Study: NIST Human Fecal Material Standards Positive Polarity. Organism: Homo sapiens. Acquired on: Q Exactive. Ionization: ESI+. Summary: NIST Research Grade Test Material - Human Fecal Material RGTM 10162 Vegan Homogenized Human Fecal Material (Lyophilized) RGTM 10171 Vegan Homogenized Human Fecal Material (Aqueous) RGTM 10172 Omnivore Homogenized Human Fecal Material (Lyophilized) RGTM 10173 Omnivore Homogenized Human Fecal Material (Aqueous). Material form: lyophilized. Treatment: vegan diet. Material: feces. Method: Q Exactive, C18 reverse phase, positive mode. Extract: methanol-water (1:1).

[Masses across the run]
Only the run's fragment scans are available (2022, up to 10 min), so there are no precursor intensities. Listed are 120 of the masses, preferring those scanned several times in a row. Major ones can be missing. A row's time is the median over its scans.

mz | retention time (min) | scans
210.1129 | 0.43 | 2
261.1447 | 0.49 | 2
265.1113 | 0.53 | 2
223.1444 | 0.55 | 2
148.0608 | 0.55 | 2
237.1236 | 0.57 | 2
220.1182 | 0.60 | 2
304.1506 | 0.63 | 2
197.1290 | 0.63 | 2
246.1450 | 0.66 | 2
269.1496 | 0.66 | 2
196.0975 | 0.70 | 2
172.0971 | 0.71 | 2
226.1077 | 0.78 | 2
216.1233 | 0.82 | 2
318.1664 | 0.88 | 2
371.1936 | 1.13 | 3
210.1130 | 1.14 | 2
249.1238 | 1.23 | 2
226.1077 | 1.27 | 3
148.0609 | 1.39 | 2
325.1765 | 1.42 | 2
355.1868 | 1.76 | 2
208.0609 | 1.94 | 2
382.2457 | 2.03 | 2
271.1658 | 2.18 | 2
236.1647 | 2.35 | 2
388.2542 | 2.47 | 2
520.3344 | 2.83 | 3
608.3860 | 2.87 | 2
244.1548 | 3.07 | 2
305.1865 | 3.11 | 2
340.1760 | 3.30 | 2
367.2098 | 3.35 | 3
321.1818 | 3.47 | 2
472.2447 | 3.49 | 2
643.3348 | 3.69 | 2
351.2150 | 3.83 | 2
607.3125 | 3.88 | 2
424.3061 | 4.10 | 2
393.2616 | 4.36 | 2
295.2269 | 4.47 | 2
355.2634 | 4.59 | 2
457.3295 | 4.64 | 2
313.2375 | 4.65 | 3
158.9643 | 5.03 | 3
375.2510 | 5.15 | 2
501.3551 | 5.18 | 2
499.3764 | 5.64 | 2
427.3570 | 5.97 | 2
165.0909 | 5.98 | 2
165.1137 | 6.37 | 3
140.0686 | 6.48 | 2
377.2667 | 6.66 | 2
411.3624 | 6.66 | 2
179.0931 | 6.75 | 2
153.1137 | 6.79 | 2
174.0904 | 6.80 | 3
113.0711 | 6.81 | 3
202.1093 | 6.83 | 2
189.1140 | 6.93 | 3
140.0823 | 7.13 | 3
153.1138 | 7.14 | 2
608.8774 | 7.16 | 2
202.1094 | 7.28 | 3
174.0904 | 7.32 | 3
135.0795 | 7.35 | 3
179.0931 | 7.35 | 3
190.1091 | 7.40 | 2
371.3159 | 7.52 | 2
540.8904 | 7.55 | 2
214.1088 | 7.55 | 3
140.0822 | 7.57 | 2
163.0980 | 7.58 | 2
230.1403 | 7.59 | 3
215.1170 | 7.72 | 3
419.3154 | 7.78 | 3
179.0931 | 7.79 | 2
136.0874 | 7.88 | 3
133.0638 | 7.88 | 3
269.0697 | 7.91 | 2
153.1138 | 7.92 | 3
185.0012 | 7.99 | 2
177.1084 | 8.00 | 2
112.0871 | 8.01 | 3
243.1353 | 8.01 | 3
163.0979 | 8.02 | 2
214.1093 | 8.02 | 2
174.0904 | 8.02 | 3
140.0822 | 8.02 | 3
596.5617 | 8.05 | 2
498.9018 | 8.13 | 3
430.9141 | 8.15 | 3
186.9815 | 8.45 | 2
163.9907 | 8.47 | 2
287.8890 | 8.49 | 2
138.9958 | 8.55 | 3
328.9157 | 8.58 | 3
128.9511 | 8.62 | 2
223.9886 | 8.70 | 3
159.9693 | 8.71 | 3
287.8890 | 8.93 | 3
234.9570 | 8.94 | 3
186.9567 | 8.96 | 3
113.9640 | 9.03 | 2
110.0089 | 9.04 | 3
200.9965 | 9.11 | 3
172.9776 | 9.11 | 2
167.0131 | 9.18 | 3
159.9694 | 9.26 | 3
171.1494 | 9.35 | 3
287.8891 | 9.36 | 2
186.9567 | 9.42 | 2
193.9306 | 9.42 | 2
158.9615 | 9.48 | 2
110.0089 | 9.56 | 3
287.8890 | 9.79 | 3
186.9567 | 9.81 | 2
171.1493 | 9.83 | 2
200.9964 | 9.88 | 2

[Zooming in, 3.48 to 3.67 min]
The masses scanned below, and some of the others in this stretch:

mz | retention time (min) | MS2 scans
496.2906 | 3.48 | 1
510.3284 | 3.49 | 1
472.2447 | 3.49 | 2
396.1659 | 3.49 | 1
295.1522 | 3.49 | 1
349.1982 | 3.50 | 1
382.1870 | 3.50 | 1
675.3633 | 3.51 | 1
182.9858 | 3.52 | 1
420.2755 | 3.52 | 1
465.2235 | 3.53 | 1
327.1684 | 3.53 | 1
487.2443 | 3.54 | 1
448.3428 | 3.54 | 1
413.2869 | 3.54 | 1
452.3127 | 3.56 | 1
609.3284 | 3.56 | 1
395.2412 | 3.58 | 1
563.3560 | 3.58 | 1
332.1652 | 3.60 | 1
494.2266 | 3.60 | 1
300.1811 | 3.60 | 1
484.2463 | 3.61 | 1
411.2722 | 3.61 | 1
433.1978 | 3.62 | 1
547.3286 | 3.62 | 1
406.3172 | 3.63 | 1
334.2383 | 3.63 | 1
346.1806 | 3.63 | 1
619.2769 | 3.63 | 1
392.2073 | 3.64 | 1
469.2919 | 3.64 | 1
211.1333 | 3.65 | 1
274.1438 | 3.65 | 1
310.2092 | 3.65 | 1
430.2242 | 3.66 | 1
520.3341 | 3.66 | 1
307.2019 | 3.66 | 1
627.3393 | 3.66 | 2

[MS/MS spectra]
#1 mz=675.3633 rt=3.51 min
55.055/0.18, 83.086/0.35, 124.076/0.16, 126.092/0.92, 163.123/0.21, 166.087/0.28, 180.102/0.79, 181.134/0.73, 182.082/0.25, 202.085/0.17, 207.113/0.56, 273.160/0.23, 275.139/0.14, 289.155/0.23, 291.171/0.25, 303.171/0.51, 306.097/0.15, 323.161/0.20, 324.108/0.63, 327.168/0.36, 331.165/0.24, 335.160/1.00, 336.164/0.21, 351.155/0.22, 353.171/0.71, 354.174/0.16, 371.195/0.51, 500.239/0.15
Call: Low-mass fragments fit 163.123 C10H15N2+, 126.092 C7H12NO+, 124.076 C7H10NO+, 83.086 C6H11+, 55.055 C4H7+. No confident formula. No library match.

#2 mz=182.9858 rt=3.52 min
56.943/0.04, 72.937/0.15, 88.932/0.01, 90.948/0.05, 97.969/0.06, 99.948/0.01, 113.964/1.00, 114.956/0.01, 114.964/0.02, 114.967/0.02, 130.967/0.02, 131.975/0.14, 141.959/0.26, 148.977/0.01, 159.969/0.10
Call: Reads as inorganic or metal-containing ion.

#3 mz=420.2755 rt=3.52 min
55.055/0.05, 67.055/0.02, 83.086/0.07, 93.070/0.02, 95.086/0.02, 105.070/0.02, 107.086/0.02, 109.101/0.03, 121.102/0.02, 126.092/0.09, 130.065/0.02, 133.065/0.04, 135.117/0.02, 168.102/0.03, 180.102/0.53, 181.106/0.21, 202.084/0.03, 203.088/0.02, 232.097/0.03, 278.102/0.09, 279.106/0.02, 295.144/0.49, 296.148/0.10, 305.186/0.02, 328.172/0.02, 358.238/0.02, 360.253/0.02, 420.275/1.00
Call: Low-mass fragments fit 126.092 C7H12NO+, 83.086 C6H11+, 55.055 C4H7+. No confident formula. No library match.

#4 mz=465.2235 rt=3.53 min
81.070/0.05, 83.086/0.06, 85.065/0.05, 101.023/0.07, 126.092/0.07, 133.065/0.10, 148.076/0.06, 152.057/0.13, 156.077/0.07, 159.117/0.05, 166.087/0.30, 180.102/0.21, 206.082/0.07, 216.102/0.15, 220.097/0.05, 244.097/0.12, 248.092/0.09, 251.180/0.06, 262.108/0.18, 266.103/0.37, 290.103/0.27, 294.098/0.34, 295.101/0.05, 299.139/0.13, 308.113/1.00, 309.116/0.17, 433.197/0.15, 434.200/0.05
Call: Losses from the precursor: CH4O to 433.197. Low-mass fragments fit 159.117 C12H15+, 156.077 C6H10N3O2+, 126.092 C7H12NO+, 101.023 C4H5O3+, 83.086 C6H11+. Formula candidates: C23H33N2O8+ 0.46. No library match.

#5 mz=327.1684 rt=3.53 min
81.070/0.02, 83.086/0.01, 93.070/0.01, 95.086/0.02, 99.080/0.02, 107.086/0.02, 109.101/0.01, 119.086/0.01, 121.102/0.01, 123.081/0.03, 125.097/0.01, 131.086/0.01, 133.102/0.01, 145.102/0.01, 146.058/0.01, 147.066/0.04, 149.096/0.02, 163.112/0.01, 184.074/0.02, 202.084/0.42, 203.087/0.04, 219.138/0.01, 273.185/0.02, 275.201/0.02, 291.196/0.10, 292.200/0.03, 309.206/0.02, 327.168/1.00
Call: Low-mass fragments fit 147.066 C6H11O4+, 123.081 C8H11O+, 107.086 C8H11+, 81.070 C6H9+. No confident formula. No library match.

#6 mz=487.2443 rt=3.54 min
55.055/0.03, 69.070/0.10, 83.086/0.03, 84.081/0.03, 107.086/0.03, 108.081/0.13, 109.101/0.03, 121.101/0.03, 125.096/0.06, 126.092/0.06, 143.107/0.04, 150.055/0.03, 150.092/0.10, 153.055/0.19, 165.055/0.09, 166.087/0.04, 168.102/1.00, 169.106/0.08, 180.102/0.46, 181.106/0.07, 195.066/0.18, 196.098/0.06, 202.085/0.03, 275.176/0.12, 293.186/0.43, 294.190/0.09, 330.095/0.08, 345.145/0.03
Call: Formula candidates: C26H35N2O7+ 0.56. Assuming C26H35N2O7+: fragment formulas: 293.186 C16H25N2O3+, 275.176 C16H23N2O2+, 196.098 C10H14NO3+, 195.066 C10H11O4+, 180.102 C10H14NO2+, 168.102 C9H14NO2+, 166.087 C9H12NO2+, 165.055 C9H9O3+, 153.055 C8H9O3+, 150.092 C9H12NO+, 143.107 C8H15O2+, 126.092 C7H12NO+, 125.096 C8H13O+, 108.081 C7H10N+, 69.070 C5H9+. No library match.

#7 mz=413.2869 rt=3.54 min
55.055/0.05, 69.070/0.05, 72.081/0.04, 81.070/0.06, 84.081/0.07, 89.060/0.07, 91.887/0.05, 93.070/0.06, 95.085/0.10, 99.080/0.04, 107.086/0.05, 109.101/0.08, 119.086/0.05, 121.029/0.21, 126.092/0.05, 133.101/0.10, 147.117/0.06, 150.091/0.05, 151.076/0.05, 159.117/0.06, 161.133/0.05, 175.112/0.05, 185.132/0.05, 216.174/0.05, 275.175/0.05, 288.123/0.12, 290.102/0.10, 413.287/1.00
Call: Low-mass fragments fit 161.133 C12H17+, 159.117 C12H15+, 150.091 C9H12NO+, 147.117 C11H15+, 133.101 C10H13+, 126.092 C7H12NO+, 119.086 C9H11+, 109.101 C8H13+, 107.086 C8H11+, 99.080 C6H11O+, 95.085 C7H11+, 93.070 C7H9+, 89.060 C4H9O2+, 84.081 C5H10N+, 81.070 C6H9+, 72.081 C4H10N+, 69.070 C5H9+, 55.055 C4H7+. Commonly read as 89.060 (polyethylene glycol unit), 84.081 (lysine or pipecolate immonium), though other structures fit. No confident formula. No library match.

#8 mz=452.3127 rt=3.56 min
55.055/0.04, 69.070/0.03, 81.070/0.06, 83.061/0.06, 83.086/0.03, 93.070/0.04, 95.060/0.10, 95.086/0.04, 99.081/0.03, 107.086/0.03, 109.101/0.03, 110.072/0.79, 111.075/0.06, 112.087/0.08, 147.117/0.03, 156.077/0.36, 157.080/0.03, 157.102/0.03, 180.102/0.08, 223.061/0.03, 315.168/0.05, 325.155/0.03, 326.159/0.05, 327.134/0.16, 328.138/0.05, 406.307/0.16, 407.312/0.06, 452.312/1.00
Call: Likely formula C24H41N3O5 ([M+H]+, ion C24H42N3O5+).
Structure candidates for C24H41N3O5 [M+H]+, most likely first: O=C(O)CCCCCCCCCCCCCCCCC(=O)NC(Cc1cnc[nH]1)C(=O)O (in silico): 0.12; O=C(CCCCCCCC1OC1CCCCCCCCO)NC(Cc1cnc[nH]1)C(=O)O (in silico): 0.04; something else: 0.84
Peaks: 55.055 C4H7+; 81.070 C6H9+; 83.061 C4H7N2+; 93.070 C7H9+; 95.060 C5H7N2+; 95.086 C7H11+; 107.086 C8H11+; 110.072 C5H8N3+; 112.087 C5H10N3+; 156.077 C6H10N3O2+; 180.102 C10H14NO2+; 406.307 C23H40N3O3+ (loss of CH2O2); 452.312 precursor

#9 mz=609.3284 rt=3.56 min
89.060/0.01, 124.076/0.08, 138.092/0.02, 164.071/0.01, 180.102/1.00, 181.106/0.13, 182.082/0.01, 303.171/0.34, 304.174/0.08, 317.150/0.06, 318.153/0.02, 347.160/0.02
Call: Best ion formula, uncertain: C33H45N4O7+.
Peaks: 124.076 C7H10NO+; 180.102 C10H14NO2+; 303.171 C17H23N2O3+; 317.150 C17H21N2O4+

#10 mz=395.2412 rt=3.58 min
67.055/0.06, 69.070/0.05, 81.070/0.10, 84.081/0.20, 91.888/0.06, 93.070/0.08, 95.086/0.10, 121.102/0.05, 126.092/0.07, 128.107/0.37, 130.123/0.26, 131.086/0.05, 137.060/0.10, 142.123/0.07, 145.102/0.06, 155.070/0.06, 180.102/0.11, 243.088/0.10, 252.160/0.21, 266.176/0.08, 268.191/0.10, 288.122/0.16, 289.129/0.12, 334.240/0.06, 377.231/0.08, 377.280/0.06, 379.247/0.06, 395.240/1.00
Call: Losses from the precursor: H2O to 377.231. Low-mass fragments fit 155.070 C8H11O3+, 145.102 C11H13+, 142.123 C8H16NO+, 137.060 C8H9O2+, 131.086 C10H11+, 130.123 C7H16NO+, 128.107 C7H14NO+, 126.092 C7H12NO+, 121.102 C9H13+, 95.086 C7H11+, 93.070 C7H9+, 84.081 C5H10N+, 81.070 C6H9+, 69.070 C5H9+, 67.055 C5H7+. Commonly read as 84.081 (lysine or pipecolate immonium), though other structures fit. No confident formula. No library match.

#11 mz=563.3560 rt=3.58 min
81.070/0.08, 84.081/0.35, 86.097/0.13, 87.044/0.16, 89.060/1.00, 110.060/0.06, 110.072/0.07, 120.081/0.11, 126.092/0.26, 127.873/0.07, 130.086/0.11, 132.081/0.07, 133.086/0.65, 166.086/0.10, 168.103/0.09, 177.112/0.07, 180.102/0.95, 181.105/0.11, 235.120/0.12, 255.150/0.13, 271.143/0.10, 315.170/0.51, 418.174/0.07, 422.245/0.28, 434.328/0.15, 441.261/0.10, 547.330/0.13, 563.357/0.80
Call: Formula candidates: C28H47N6O6+ 0.57. Top candidate: [M+H]+ of C28H46N6O6. Assuming C28H47N6O6+: fragment formulas: 422.245 C25H32N3O3+, 315.170 C18H23N2O3+, 255.150 C16H19N2O+, 235.120 C11H15N4O2+, 180.102 C10H14NO2+, 168.103 C9H14NO2+, 166.086 C9H12NO2+, 132.081 C9H10N+, 130.086 C6H12NO2+, 126.092 C7H12NO+, 120.081 C8H10N+, 110.072 C5H8N3+, 110.060 C6H8NO+, 87.044 C4H7O2+, 86.097 C5H12N+, 84.081 C5H10N+, 81.070 C6H9+. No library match.

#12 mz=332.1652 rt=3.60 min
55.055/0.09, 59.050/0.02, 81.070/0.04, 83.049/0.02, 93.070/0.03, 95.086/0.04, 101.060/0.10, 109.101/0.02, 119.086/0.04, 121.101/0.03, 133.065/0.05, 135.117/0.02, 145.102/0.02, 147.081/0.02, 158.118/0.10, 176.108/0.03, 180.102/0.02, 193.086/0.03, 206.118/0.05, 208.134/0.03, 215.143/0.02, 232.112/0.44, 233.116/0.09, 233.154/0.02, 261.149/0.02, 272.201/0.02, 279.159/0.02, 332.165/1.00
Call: Likely formula C22H22NO2 ([M]+, ion C22H22NO2+). A better scan would help confirm this.
Structure candidates for C22H22NO2 [M]+, most likely first: 5-(3,5-diphenylpyridin-1-ium-1-yl)pentanoic acid, O=C(O)CCCC[n+]1cc(-c2ccccc2)cc(-c2ccccc2)c1: 0.39; O=C(O)CCCC[n+]1ccc(C=Cc2cccc3ccccc23)cc1 (in silico): 0.05; something else: 0.56
Peaks: 55.055 C4H7+; 59.050 C3H7O+; 81.070 C6H9+; 83.049 C5H7O+; 93.070 C7H9+; 95.086 C7H11+; 101.060 C5H9O2+; 109.101 C8H13+; 119.086 C9H11+; 121.101 C9H13+; 133.065 C9H9O+; 135.117 C10H15+; 145.102 C11H13+; 147.081 C10H11O+; 176.108 C11H14NO+; 180.102 C10H14NO2+; 206.118 C12H16NO2+; 232.112 C17H14N+; 332.165 precursor

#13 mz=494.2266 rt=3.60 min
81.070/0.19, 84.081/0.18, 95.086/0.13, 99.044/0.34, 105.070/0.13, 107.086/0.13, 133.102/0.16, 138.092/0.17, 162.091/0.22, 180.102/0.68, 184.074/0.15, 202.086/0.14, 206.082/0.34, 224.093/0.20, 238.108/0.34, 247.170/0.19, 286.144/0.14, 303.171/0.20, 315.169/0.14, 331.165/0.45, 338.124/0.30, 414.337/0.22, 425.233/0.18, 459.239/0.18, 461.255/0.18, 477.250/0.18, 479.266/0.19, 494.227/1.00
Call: Likely formula C25H33N3O6 ([M+Na]+, ion C25H33N3NaO6+). This ion alone may not settle the call.
Peaks: 81.070 C6H9+; 84.081 C5H10N+; 95.086 C7H11+; 99.044 C5H7O2+; 105.070 C8H9+; 107.086 C8H11+; 133.102 C10H13+; 138.092 C8H12NO+; 162.091 C10H12NO+; 180.102 C10H14NO2+; 202.086 C12H12NO2+; 206.082 C11H12NO3+; 224.093 C11H14NO4+; 238.108 C12H16NO4+; 247.170 C16H23O2+; 286.144 C17H20NO3+; 303.171 C17H23N2O3+; 315.169 C16H24N2NaO3+; 331.165 C18H23N2O4+; 338.124 C17H19N2NaO4+•; 425.233 C24H31N3O4+•; 494.227 precursor

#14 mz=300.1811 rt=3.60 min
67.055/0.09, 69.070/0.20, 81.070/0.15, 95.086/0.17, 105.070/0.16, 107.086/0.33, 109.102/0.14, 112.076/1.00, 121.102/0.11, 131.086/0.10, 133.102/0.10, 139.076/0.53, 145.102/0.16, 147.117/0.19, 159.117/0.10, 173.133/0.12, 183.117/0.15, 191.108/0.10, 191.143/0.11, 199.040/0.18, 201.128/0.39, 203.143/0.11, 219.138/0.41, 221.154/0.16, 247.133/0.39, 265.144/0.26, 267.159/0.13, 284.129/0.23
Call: The ion is C15H26NO5+.
Peaks: 67.055 C5H7+; 69.070 C5H9+; 81.070 C6H9+; 95.086 C7H11+; 105.070 C8H9+; 107.086 C8H11+; 109.102 C8H13+; 121.102 C9H13+; 131.086 C10H11+; 133.102 C10H13+; 139.076 C8H11O2+; 145.102 C11H13+; 147.117 C11H15+; 159.117 C12H15+; 173.133 C13H17+; 183.117 C14H15+; 191.108 C12H15O2+; 191.143 C13H19O+; 201.128 C14H17O+; 203.143 C14H19O+; 219.138 C14H19O2+; 221.154 C14H21O2+ (loss of CH5NO3); 247.133 C15H19O3+ (loss of 2 H2O + NH3); 265.144 C15H21O4+ (loss of H2O + NH3)

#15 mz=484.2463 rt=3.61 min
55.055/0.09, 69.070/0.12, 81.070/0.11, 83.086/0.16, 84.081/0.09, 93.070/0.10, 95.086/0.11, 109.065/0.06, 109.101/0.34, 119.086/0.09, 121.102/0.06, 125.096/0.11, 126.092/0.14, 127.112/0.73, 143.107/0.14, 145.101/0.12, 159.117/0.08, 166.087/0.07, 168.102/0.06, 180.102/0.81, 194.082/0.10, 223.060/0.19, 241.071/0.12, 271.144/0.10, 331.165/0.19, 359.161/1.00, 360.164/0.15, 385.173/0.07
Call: Low-mass fragments fit 168.102 C9H14NO2+, 159.117 C12H15+, 145.101 C11H13+, 143.107 C8H15O2+, 127.112 C8H15O+, 126.092 C7H12NO+, 125.096 C8H13O+, 121.102 C9H13+, 119.086 C9H11+, 109.101 C8H13+, 109.065 C7H9O+, 95.086 C7H11+, 93.070 C7H9+, 84.081 C5H10N+, 83.086 C6H11+, 81.070 C6H9+, 69.070 C5H9+, 55.055 C4H7+. No confident formula. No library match.

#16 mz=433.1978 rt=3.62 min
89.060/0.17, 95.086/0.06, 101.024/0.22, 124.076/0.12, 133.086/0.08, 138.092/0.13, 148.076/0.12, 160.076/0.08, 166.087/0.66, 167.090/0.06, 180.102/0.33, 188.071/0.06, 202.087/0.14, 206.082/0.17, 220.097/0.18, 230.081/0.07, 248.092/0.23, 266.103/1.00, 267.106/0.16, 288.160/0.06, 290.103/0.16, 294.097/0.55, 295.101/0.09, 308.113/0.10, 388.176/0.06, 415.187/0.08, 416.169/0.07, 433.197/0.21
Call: The ion is C22H29N2O7+.
Peaks: 89.060 C4H9O2+; 95.086 C7H11+; 101.024 C4H5O3+; 124.076 C7H10NO+; 133.086 C6H13O3+; 138.092 C8H12NO+; 148.076 C9H10NO+; 160.076 C10H10NO+; 166.087 C9H12NO2+; 180.102 C10H14NO2+; 188.071 C11H10NO2+; 202.087 C12H12NO2+; 206.082 C11H12NO3+; 220.097 C12H14NO3+; 230.081 C13H12NO3+; 248.092 C13H14NO4+; 266.103 C13H16NO5+; 288.160 C17H22NO3+; 290.103 C15H16NO5+; 294.097 C14H16NO6+; 308.113 C15H18NO6+; 388.176 C21H26NO6+ (loss of CH3NO); 415.187 C22H27N2O6+ (loss of H2O); 433.197 precursor

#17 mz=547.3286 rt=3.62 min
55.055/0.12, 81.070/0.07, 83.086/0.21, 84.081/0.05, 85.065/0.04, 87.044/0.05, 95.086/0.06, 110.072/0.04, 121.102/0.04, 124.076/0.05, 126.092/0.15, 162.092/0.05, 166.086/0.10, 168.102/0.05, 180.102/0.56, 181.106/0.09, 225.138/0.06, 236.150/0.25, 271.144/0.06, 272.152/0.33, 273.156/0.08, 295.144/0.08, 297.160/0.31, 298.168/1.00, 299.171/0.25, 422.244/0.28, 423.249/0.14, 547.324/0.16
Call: Likely formula C32H42N4O4 ([M+H]+, ion C32H43N4O4+). A better scan would help confirm this.
Peaks: 55.055 C4H7+; 81.070 C6H9+; 83.086 C6H11+; 84.081 C5H10N+; 85.065 C5H9O+; 87.044 C4H7O2+; 95.086 C7H11+; 110.072 C5H8N3+; 121.102 C9H13+; 124.076 C7H10NO+; 126.092 C7H12NO+; 162.092 C10H12NO+; 166.086 C9H12NO2+; 168.102 C9H14NO2+; 180.102 C10H14NO2+; 271.144 C16H19N2O2+; 272.152 C16H20N2O2+•; 295.144 C18H19N2O2+; 297.160 C18H21N2O2+; 298.168 C18H22N2O2+•; 422.244 C25H32N3O3+; 547.324 precursor

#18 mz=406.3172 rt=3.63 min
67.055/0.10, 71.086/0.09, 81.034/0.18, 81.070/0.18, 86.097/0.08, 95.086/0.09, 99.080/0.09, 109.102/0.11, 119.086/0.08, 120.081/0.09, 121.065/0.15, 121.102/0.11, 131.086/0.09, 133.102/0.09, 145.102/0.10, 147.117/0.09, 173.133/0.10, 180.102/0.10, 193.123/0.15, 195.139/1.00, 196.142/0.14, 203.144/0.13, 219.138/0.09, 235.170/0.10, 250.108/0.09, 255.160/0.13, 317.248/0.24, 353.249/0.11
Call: Likely formula C21H40O6 ([M+NH4]+, ion C21H44NO6+).
Peaks: 67.055 C5H7+; 71.086 C5H11+; 81.034 C5H5O+; 81.070 C6H9+; 95.086 C7H11+; 99.080 C6H11O+; 109.102 C8H13+; 119.086 C9H11+; 121.065 C8H9O+; 121.102 C9H13+; 131.086 C10H11+; 133.102 C10H13+; 145.102 C11H13+; 147.117 C11H15+; 173.133 C13H17+; 180.102 C10H14NO2+; 193.123 C12H17O2+; 195.139 C12H19O2+; 203.144 C14H19O+; 219.138 C14H19O2+; 317.248 C21H33O2+

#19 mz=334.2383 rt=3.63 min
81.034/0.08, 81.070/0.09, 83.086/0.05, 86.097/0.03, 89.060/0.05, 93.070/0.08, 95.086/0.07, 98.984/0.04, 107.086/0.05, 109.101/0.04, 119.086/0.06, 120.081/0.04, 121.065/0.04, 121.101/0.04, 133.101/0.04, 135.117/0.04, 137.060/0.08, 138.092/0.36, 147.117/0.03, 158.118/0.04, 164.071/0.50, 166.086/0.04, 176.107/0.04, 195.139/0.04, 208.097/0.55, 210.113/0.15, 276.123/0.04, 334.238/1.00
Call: The ion is C20H32NO3+.
Peaks: 81.034 C5H5O+; 81.070 C6H9+; 83.086 C6H11+; 86.097 C5H12N+; 93.070 C7H9+; 95.086 C7H11+; 107.086 C8H11+; 109.101 C8H13+; 119.086 C9H11+; 120.081 C8H10N+; 121.065 C8H9O+; 121.101 C9H13+; 133.101 C10H13+; 135.117 C10H15+; 137.060 C8H9O2+; 138.092 C8H12NO+; 147.117 C11H15+; 158.118 C8H16NO2+; 164.071 C9H10NO2+; 166.086 C9H12NO2+; 176.107 C11H14NO+; 195.139 C12H19O2+; 208.097 C11H14NO3+; 210.113 C11H16NO3+; 334.238 precursor

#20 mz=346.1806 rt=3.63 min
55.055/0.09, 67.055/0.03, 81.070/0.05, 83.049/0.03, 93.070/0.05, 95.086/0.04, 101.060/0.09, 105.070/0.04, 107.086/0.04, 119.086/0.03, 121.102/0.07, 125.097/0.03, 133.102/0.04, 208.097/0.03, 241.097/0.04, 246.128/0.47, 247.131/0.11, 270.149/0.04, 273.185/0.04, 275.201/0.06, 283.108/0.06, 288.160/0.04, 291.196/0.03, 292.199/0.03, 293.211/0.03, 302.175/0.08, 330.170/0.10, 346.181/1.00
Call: Low-mass fragments fit 133.102 C10H13+, 125.097 C8H13O+, 121.102 C9H13+, 119.086 C9H11+, 107.086 C8H11+, 105.070 C8H9+, 101.060 C5H9O2+, 95.086 C7H11+, 93.070 C7H9+, 83.049 C5H7O+, 81.070 C6H9+, 67.055 C5H7+, 55.055 C4H7+. Formula candidates: C23H24NO2+ 0.31. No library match.

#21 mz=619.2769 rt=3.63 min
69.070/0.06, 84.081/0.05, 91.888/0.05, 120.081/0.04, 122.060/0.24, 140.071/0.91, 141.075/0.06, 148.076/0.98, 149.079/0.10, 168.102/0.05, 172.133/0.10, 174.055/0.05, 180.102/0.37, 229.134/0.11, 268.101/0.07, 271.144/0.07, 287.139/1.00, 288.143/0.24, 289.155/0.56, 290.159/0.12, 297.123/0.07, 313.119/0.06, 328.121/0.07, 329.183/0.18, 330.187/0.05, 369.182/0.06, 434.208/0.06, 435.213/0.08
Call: Likely formula C33H38N4O8 ([M+H]+, ion C33H39N4O8+).
Structure candidates for C33H38N4O8 [M+H]+, most likely first: C=CC1=C(C)C(Cc2[nH]c(C3c4[nH]c(CC5NC(=O)C(C)=C5CCO)c(C)c4C(=O)C3C(=O)O)c(CCC(=O)O)c2C)NC1=O (in silico): 0.19; something else: 0.81
Peaks: 69.070 C5H9+; 84.081 C5H10N+; 120.081 C8H10N+; 122.060 C7H8NO+; 140.071 C7H10NO2+; 148.076 C9H10NO+; 168.102 C9H14NO2+; 172.133 C9H18NO2+; 174.055 C10H8NO2+; 180.102 C10H14NO2+; 229.134 C14H17N2O+; 271.144 C16H19N2O2+; 287.139 C16H19N2O3+; 289.155 C16H21N2O3+; 297.123 C17H17N2O3+; 313.119 C17H17N2O4+; 329.183 C14H25N4O5+; 369.182 C21H25N2O4+; 434.208 C25H28N3O4+; 435.213 C22H31N2O7+

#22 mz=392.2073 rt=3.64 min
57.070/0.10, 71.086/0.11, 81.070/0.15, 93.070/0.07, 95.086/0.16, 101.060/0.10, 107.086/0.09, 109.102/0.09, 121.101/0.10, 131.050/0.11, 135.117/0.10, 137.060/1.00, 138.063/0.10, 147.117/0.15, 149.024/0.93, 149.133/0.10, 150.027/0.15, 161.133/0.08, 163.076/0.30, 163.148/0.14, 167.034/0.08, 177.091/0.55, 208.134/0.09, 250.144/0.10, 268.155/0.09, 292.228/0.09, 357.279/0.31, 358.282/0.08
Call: [M+NH4]+ of C21H26O6; best candidate, uncertain: Hexahydrocurcumin, COc1cc(CCC(=O)CC(O)CCc2ccc(O)c(OC)c2)ccc1O.
Structure candidates for C21H26O6 [M+NH4]+, most likely first: Hexahydrocurcumin, COc1cc(CCC(=O)CC(O)CCc2ccc(O)c(OC)c2)ccc1O: 0.50; something else: 0.50
Peaks: 57.070 C4H9+; 71.086 C5H11+; 81.070 C6H9+; 93.070 C7H9+; 95.086 C7H11+; 101.060 C5H9O2+; 107.086 C8H11+; 109.102 C8H13+; 121.101 C9H13+; 131.050 C9H7O+; 135.117 C10H15+; 137.060 C8H9O2+; 147.117 C11H15+; 149.024 C8H5O3+; 149.133 C11H17+; 161.133 C12H17+; 163.076 C10H11O2+; 163.148 C12H19+; 167.034 C8H7O4+; 177.091 C11H13O2+; 208.134 C12H18NO2+; 250.144 C14H20NO3+; 268.155 C14H22NO4+; 292.228 C18H30NO2+ (loss of C3O4)

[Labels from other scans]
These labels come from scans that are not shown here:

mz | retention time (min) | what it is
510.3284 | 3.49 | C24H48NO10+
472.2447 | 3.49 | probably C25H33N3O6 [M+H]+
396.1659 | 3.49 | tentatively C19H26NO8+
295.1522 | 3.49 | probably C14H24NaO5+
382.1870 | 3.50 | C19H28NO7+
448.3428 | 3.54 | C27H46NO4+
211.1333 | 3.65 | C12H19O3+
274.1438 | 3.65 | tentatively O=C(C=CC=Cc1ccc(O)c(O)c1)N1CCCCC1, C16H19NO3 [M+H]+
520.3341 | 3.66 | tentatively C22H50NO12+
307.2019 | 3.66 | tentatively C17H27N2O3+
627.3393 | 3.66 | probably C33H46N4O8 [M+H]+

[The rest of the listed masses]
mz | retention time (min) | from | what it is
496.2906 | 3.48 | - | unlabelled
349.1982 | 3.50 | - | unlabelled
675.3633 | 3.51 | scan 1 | unlabelled
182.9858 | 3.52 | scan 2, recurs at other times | probably an inorganic or metal-containing ion (perhaps background, or a peak's tail)
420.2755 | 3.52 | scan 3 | unlabelled
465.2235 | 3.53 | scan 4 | unlabelled
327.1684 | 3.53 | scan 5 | unlabelled
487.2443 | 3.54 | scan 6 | unlabelled
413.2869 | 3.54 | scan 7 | unlabelled
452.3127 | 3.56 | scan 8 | probably C24H41N3O5 [M+H]+
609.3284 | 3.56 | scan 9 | tentatively C33H45N4O7+
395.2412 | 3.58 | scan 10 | unlabelled
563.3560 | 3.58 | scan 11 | unlabelled
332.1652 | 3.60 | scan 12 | probably C22H22NO2 [M]+
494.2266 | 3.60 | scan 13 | probably C25H33N3O6 [M+Na]+
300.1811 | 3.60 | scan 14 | C15H26NO5+
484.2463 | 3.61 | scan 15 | unlabelled
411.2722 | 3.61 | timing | probably [M+Na]+ of the molecule that gives 406.3172 (C21H40O6)
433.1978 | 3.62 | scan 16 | C22H29N2O7+
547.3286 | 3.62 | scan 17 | probably C32H42N4O4 [M+H]+
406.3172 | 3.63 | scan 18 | probably C21H40O6 [M+NH4]+
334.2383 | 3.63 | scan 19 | C20H32NO3+
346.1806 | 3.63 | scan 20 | unlabelled
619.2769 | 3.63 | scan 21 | probably C33H38N4O8 [M+H]+
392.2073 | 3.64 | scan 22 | tentatively Hexahydrocurcumin, C21H26O6 [M+NH4]+
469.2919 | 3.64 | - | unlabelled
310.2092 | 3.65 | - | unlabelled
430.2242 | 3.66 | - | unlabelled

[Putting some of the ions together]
- At 3.63 min, 2 masses probably come from one molecule, C21H40O6: 406.3172 [M+NH4]+ and 411.2722 [M+Na]+.